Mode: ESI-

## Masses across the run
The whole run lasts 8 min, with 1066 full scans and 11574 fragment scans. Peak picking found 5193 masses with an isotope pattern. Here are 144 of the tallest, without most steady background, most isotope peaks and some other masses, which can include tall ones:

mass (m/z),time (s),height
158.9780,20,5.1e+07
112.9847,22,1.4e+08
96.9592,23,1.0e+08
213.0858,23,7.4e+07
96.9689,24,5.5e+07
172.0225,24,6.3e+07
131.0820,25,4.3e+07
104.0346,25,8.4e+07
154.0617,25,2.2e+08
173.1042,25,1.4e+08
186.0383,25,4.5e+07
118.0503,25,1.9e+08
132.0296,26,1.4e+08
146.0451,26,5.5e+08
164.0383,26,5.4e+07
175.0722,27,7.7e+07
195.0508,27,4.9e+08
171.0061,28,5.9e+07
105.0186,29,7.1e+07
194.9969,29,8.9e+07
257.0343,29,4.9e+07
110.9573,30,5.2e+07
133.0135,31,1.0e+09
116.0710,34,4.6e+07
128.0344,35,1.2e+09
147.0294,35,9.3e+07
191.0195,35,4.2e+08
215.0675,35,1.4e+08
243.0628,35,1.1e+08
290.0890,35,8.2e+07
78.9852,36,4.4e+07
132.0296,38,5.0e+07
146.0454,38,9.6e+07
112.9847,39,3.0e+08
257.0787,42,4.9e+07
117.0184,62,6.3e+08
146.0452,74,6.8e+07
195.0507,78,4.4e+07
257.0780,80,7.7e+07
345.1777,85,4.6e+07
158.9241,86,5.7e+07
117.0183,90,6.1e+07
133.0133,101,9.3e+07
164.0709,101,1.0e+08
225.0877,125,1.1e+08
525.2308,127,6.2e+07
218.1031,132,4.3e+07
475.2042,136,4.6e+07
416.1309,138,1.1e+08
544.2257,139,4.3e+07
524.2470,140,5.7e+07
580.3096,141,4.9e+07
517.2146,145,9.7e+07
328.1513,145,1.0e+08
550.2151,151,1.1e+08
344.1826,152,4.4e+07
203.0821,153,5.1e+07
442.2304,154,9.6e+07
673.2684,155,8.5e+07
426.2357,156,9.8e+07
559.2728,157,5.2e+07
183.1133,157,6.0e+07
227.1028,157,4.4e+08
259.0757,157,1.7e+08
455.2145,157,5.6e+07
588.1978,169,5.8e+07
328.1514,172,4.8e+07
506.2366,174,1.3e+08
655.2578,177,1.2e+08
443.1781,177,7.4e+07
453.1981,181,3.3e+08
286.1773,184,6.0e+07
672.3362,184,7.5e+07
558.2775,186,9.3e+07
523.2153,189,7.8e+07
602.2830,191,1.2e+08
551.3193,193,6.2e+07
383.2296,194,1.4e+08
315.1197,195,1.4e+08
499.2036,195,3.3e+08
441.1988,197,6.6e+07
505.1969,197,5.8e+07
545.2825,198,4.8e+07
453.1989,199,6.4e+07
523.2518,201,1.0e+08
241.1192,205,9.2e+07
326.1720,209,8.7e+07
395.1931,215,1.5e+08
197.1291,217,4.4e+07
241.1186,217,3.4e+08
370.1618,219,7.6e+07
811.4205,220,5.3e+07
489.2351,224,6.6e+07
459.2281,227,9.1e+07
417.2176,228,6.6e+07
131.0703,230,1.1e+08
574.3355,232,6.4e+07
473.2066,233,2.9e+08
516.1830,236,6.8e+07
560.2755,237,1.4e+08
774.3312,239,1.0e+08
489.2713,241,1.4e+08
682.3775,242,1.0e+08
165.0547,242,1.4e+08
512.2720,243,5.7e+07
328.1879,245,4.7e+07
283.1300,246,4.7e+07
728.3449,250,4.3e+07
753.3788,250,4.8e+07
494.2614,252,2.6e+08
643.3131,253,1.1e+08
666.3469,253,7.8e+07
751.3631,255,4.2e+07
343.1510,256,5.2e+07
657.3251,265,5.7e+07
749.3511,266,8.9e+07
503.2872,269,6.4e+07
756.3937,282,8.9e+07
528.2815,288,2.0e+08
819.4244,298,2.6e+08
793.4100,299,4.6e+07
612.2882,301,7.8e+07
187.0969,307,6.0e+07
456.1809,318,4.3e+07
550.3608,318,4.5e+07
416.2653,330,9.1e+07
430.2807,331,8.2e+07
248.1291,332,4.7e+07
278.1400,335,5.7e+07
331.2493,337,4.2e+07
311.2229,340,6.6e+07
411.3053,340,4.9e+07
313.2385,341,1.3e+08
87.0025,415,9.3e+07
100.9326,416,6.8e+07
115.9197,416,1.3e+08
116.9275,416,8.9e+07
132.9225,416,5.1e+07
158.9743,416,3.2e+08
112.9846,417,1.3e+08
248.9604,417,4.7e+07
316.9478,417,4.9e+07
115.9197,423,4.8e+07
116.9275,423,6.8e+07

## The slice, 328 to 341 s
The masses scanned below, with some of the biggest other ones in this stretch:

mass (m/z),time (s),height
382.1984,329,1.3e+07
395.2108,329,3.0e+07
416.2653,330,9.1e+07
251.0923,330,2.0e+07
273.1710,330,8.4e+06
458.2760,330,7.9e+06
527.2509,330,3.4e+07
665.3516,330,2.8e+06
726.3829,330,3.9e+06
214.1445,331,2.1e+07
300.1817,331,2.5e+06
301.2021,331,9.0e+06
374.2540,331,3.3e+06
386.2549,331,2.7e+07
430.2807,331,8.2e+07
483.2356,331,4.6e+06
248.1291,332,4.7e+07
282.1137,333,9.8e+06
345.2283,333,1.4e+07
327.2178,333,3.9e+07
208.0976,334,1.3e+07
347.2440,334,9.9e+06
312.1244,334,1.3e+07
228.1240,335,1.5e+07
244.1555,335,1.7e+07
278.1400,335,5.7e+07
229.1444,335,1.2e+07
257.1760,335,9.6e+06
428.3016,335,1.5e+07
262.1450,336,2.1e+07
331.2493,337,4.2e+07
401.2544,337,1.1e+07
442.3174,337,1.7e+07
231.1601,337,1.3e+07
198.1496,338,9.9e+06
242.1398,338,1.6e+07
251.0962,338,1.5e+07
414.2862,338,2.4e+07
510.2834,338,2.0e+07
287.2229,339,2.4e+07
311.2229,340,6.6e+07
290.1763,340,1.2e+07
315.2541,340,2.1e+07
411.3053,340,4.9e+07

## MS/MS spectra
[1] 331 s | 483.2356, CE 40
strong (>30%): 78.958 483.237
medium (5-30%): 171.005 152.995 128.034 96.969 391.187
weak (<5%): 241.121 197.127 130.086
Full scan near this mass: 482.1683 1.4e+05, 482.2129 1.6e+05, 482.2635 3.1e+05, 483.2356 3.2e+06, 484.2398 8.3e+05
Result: C21H40O10P-; most likely C21H41O10P as [M-H]-. No structure assigned.
Peak formulas, by exact mass:
  483.237: precursor
  391.187: C18H32O7P- loss of C3H8O3
  171.005: C3H8O6P-
  152.995: C3H6O5P-
  96.969: H2O4P-
  78.958: O3P-

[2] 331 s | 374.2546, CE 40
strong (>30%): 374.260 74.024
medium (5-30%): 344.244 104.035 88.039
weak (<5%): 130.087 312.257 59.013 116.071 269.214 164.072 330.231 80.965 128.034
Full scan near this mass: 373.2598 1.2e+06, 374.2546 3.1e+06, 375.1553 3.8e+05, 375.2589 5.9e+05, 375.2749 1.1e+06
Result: By mass alone: 130.087 C6H12NO2-, 116.071 C5H10NO2-, 104.035 C3H6NO3-, 88.039 C3H6NO2-, 74.024 C2H4NO2-, 59.013 C2H3O2-. No confident formula. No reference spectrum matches.

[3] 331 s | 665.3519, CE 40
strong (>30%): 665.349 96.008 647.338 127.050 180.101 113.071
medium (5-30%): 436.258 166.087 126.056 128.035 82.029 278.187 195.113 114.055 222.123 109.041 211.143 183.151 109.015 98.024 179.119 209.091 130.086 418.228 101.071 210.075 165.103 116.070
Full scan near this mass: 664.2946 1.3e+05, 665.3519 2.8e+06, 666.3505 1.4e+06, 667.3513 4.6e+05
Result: Mass differences fit H2O to 647.338. By mass alone: 128.035 C5H6NO3-, 116.070 C5H10NO2-, 114.055 C5H8NO2-, 101.071 C4H9N2O-, 98.024 C4H4NO2-, 96.008 C4H2NO2-, 82.029 C4H4NO-. Formula candidates: C30H53N2O14-, score 0.28; C36H49N4O8-, score 0.09. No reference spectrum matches.

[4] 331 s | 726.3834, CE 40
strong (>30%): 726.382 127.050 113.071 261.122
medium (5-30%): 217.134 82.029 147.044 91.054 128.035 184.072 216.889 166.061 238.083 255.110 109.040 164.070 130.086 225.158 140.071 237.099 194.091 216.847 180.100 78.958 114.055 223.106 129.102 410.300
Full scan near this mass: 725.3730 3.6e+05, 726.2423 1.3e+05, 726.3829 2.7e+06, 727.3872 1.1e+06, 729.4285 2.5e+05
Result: By mass alone: 128.035 C5H6NO3-, 114.055 C5H8NO2-, 113.071 C5H9N2O-. No confident formula. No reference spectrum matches.

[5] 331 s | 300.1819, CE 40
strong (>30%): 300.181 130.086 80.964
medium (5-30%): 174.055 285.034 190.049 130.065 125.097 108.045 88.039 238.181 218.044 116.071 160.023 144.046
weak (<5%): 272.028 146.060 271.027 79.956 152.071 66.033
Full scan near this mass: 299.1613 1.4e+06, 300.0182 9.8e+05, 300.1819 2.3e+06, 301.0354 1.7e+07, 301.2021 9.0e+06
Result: By mass alone: 116.071 C5H10NO2-, 108.045 C6H6NO-, 88.039 C3H6NO2-. No confident formula. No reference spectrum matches.

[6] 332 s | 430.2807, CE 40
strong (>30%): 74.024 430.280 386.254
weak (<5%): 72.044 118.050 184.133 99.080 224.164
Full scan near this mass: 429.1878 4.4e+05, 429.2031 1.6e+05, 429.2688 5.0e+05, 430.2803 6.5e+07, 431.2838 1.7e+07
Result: Formula candidates: C22H40NO7-, score 0.88. Under C22H40NO7-: fragments: 386.254 C20H36NO6-, 74.024 C2H4NO2-. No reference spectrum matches.

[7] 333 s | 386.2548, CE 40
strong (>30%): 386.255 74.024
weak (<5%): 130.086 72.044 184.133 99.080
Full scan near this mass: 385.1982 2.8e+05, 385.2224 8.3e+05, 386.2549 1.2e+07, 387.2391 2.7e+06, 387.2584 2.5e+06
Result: Best ion formula, uncertain: C20H36NO6-. Class: Carboxylic acids and derivatives.
Peak formulas, by exact mass:
  386.255: precursor
  74.024: C2H4NO2-

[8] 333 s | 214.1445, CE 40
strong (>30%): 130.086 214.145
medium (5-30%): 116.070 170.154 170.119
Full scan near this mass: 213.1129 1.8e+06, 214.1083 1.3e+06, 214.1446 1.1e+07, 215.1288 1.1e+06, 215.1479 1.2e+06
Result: C11H20NO3-; most likely C11H21NO3 as [M-H]-. No structure assigned.
Peak formulas, by exact mass:
  214.145: precursor
  170.154: C10H20NO- loss of CO2
  170.119: C9H16NO2- loss of C2H4O
  130.086: C6H12NO2- loss of C5H8O
  116.070: C5H10NO2- loss of C6H10O
Candidates for C11H21NO3 [M-H]-, with the chance of each:
  4-methyl-2-(pentanoylamino)pentanoic acid, CCCCC(=O)NC(CC(C)C)C(=O)O (in silico), p=0.07
  Val-C6:0, CCCCCC(=O)NC(C(=O)O)C(C)C, p=0.04
  none of these, p=0.89

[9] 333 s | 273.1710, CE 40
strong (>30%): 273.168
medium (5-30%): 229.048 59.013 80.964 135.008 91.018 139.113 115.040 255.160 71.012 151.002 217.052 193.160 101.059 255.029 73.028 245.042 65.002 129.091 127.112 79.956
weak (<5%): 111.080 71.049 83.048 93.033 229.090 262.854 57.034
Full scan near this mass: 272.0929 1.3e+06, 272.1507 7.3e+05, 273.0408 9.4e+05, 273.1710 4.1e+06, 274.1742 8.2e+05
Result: Best ion formula, uncertain: C14H25O5-.
Peak formulas, by exact mass:
  273.168: precursor
  255.160: C14H23O4- loss of H2O
  139.113: C9H15O- loss of C5H10O4
  129.091: C7H13O2- loss of C7H12O3
  127.112: C8H15O- loss of C6H10O4
  115.040: C5H7O3- loss of C9H18O2
  111.080: C7H11O- loss of C7H14O4
  101.059: C5H9O2- loss of C9H16O3
  93.033: C6H5O-
  83.048: C5H7O- loss of C9H18O4
  73.028: C3H5O2-
  71.049: C4H7O-
  71.012: C3H3O2-
  65.002: C4HO-
  59.013: C2H3O2-
  57.034: C3H5O-

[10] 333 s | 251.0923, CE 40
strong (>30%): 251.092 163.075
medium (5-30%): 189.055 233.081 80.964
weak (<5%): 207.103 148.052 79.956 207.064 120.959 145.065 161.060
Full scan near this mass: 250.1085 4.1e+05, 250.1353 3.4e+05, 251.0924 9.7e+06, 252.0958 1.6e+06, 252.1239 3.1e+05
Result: C13H15O5-; most likely C13H16O5 as [M-H]-. No structure assigned.
Peak formulas, by exact mass:
  251.092: precursor
  233.081: C13H13O4- loss of H2O
  207.103: C12H15O3- loss of CO2
  207.064: C11H11O4- loss of C2H4O
  189.055: C11H9O3- loss of C2H6O2
  163.075: C10H11O2- loss of C3H4O3
Candidates for C13H16O5 [M-H]-, with the chance of each:
  Dihydrocitrinin, Cc1c(O)c(C(=O)O)c(O)c2c1C(C)C(C)OC2, p=0.14
  Cc1c(O)cc2c(c1O)C(=O)OC(CC(C)O)C2 (in silico), p=0.05
  none of these, p=0.81

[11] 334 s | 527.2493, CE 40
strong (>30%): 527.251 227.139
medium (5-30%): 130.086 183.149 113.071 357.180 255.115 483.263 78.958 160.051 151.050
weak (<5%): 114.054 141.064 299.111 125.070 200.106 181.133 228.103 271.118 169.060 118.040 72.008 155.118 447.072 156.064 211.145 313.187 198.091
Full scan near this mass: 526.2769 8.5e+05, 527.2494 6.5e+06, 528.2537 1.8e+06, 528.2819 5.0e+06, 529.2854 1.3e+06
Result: C27H35N4O7-; most likely C27H36N4O7 as [M-H]-. No structure assigned.
Peak formulas, by exact mass:
  527.251: precursor
  255.115: C20H15-
  227.139: C11H19N2O3-
  200.106: C13H14NO-
  183.149: C10H19N2O-
  181.133: C10H17N2O-
  160.051: C8H6N3O-
  151.050: C7H7N2O2-
  141.064: C6H9N2O2-
  130.086: C6H12NO2-
  125.070: C6H9N2O-
  114.054: C5H8NO2-
  113.071: C5H9N2O-

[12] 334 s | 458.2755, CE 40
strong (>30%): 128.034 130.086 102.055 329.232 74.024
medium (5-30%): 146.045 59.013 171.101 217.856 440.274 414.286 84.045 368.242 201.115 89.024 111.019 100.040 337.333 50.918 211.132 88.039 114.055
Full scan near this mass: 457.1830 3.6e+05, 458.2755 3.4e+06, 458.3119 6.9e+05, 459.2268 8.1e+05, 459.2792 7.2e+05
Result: Mass differences fit C5H7NO3 to 329.232. By mass alone: 128.034 C5H6NO3-, 102.055 C4H8NO2-, 100.040 C4H6NO2-, 89.024 C3H5O3-, 88.039 C3H6NO2-, 84.045 C4H6NO-, 74.024 C2H4NO2-, 59.013 C2H3O2-. No confident formula. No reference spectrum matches.

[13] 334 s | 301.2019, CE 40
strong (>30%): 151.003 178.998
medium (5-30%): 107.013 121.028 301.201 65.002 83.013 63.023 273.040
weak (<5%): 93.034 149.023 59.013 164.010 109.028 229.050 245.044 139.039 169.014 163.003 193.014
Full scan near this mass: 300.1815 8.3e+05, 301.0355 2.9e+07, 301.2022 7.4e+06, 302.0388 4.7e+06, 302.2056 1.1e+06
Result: Best ion formula, uncertain: C16H29O5-. The spectrum may be mixed.

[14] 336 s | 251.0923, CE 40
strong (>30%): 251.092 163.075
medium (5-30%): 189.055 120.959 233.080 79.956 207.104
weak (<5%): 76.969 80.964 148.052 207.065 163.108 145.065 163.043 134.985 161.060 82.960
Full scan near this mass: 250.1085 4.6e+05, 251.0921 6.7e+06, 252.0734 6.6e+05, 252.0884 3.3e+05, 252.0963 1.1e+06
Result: C13H15O5-; most likely C13H16O5 as [M-H]-. No structure assigned.
Peak formulas, by exact mass:
  251.092: precursor
  233.080: C13H13O4- loss of H2O
  207.065: C11H11O4- loss of C2H4O
  189.055: C11H9O3- loss of C2H6O2
  163.075: C10H11O2- loss of C3H4O3
Candidates for C13H16O5 [M-H]-, with the chance of each:
  Dihydrocitrinin, Cc1c(O)c(C(=O)O)c(O)c2c1C(C)C(C)OC2, p=0.14
  Cc1c(O)cc2c(c1O)C(=O)OC(CC(C)O)C2 (in silico), p=0.05
  none of these, p=0.81

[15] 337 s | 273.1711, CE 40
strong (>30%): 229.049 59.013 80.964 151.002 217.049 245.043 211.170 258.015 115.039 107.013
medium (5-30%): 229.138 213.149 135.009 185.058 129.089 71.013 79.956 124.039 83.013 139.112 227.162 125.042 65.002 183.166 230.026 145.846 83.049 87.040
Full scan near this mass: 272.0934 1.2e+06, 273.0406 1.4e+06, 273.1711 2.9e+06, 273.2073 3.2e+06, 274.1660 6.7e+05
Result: Best ion formula, uncertain: C14H25O5-. The spectrum may be mixed.

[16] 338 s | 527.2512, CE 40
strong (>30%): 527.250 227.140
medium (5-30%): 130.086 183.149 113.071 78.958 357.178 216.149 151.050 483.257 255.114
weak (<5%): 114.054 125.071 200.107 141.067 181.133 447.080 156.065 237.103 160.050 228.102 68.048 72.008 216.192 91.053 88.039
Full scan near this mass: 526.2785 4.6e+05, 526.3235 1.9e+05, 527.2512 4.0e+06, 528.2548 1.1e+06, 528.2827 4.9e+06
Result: C27H35N4O7-; most likely C27H36N4O7 as [M-H]-. No structure assigned.
Peak formulas, by exact mass:
  527.250: precursor
  483.257: C26H35N4O5- loss of CO2
  357.178: C20H25N2O4- loss of C7H10N2O3
  255.114: C20H15-
  237.103: C15H13N2O-
  228.102: C14H14NO2-
  227.140: C11H19N2O3-
  216.149: C13H18N3-
  200.107: C13H14NO-
  183.149: C10H19N2O-
  181.133: C10H17N2O-
  160.050: C8H6N3O-
  156.065: C7H10NO3-
  151.050: C7H7N2O2-
  141.067: C6H9N2O2-
  130.086: C6H12NO2-
  125.071: C6H9N2O-
  114.054: C5H8NO2-
  113.071: C5H9N2O-

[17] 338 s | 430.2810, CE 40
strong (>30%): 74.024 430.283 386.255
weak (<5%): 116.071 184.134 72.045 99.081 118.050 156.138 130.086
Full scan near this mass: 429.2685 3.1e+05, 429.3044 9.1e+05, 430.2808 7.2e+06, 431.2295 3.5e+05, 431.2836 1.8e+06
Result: By mass alone: 74.024 C2H4NO2-. No confident formula. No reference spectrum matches.

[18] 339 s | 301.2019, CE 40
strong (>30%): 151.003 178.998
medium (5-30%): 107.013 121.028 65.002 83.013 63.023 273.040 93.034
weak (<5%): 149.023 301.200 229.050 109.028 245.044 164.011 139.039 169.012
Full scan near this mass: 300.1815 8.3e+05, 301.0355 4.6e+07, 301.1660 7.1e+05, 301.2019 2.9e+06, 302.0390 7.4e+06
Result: Best ion formula, uncertain: C16H29O5-. The spectrum may be mixed.

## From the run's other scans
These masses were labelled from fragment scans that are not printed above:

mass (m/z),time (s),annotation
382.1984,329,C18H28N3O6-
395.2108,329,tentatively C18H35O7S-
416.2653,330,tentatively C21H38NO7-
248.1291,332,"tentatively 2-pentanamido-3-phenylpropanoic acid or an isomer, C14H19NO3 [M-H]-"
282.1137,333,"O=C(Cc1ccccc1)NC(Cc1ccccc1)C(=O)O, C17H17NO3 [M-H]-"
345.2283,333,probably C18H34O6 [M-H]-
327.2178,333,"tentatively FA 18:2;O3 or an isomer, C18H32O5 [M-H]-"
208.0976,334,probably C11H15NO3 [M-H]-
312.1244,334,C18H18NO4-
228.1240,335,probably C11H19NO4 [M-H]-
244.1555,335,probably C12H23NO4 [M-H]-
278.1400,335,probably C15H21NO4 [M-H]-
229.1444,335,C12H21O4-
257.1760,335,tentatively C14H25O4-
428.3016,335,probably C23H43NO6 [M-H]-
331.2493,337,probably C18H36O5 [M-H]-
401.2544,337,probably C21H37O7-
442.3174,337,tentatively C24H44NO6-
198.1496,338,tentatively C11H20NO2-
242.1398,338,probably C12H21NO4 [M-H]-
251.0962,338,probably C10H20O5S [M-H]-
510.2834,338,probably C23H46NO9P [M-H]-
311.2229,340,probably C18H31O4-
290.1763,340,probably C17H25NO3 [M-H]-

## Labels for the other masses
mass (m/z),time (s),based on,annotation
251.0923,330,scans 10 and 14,probably C13H16O5 [M-H]-
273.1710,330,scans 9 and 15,tentatively C14H25O5-
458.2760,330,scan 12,unassigned
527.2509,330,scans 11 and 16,probably C27H36N4O7 [M-H]-
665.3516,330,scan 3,unassigned
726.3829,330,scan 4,unassigned
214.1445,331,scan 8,probably C11H21NO3 [M-H]-
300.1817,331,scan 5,unassigned
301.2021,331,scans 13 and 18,tentatively C16H29O5- (the spectrum may be mixed)
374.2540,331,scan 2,unassigned
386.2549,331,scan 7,tentatively C20H36NO6-
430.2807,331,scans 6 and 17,unassigned
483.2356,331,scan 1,probably C21H41O10P [M-H]-
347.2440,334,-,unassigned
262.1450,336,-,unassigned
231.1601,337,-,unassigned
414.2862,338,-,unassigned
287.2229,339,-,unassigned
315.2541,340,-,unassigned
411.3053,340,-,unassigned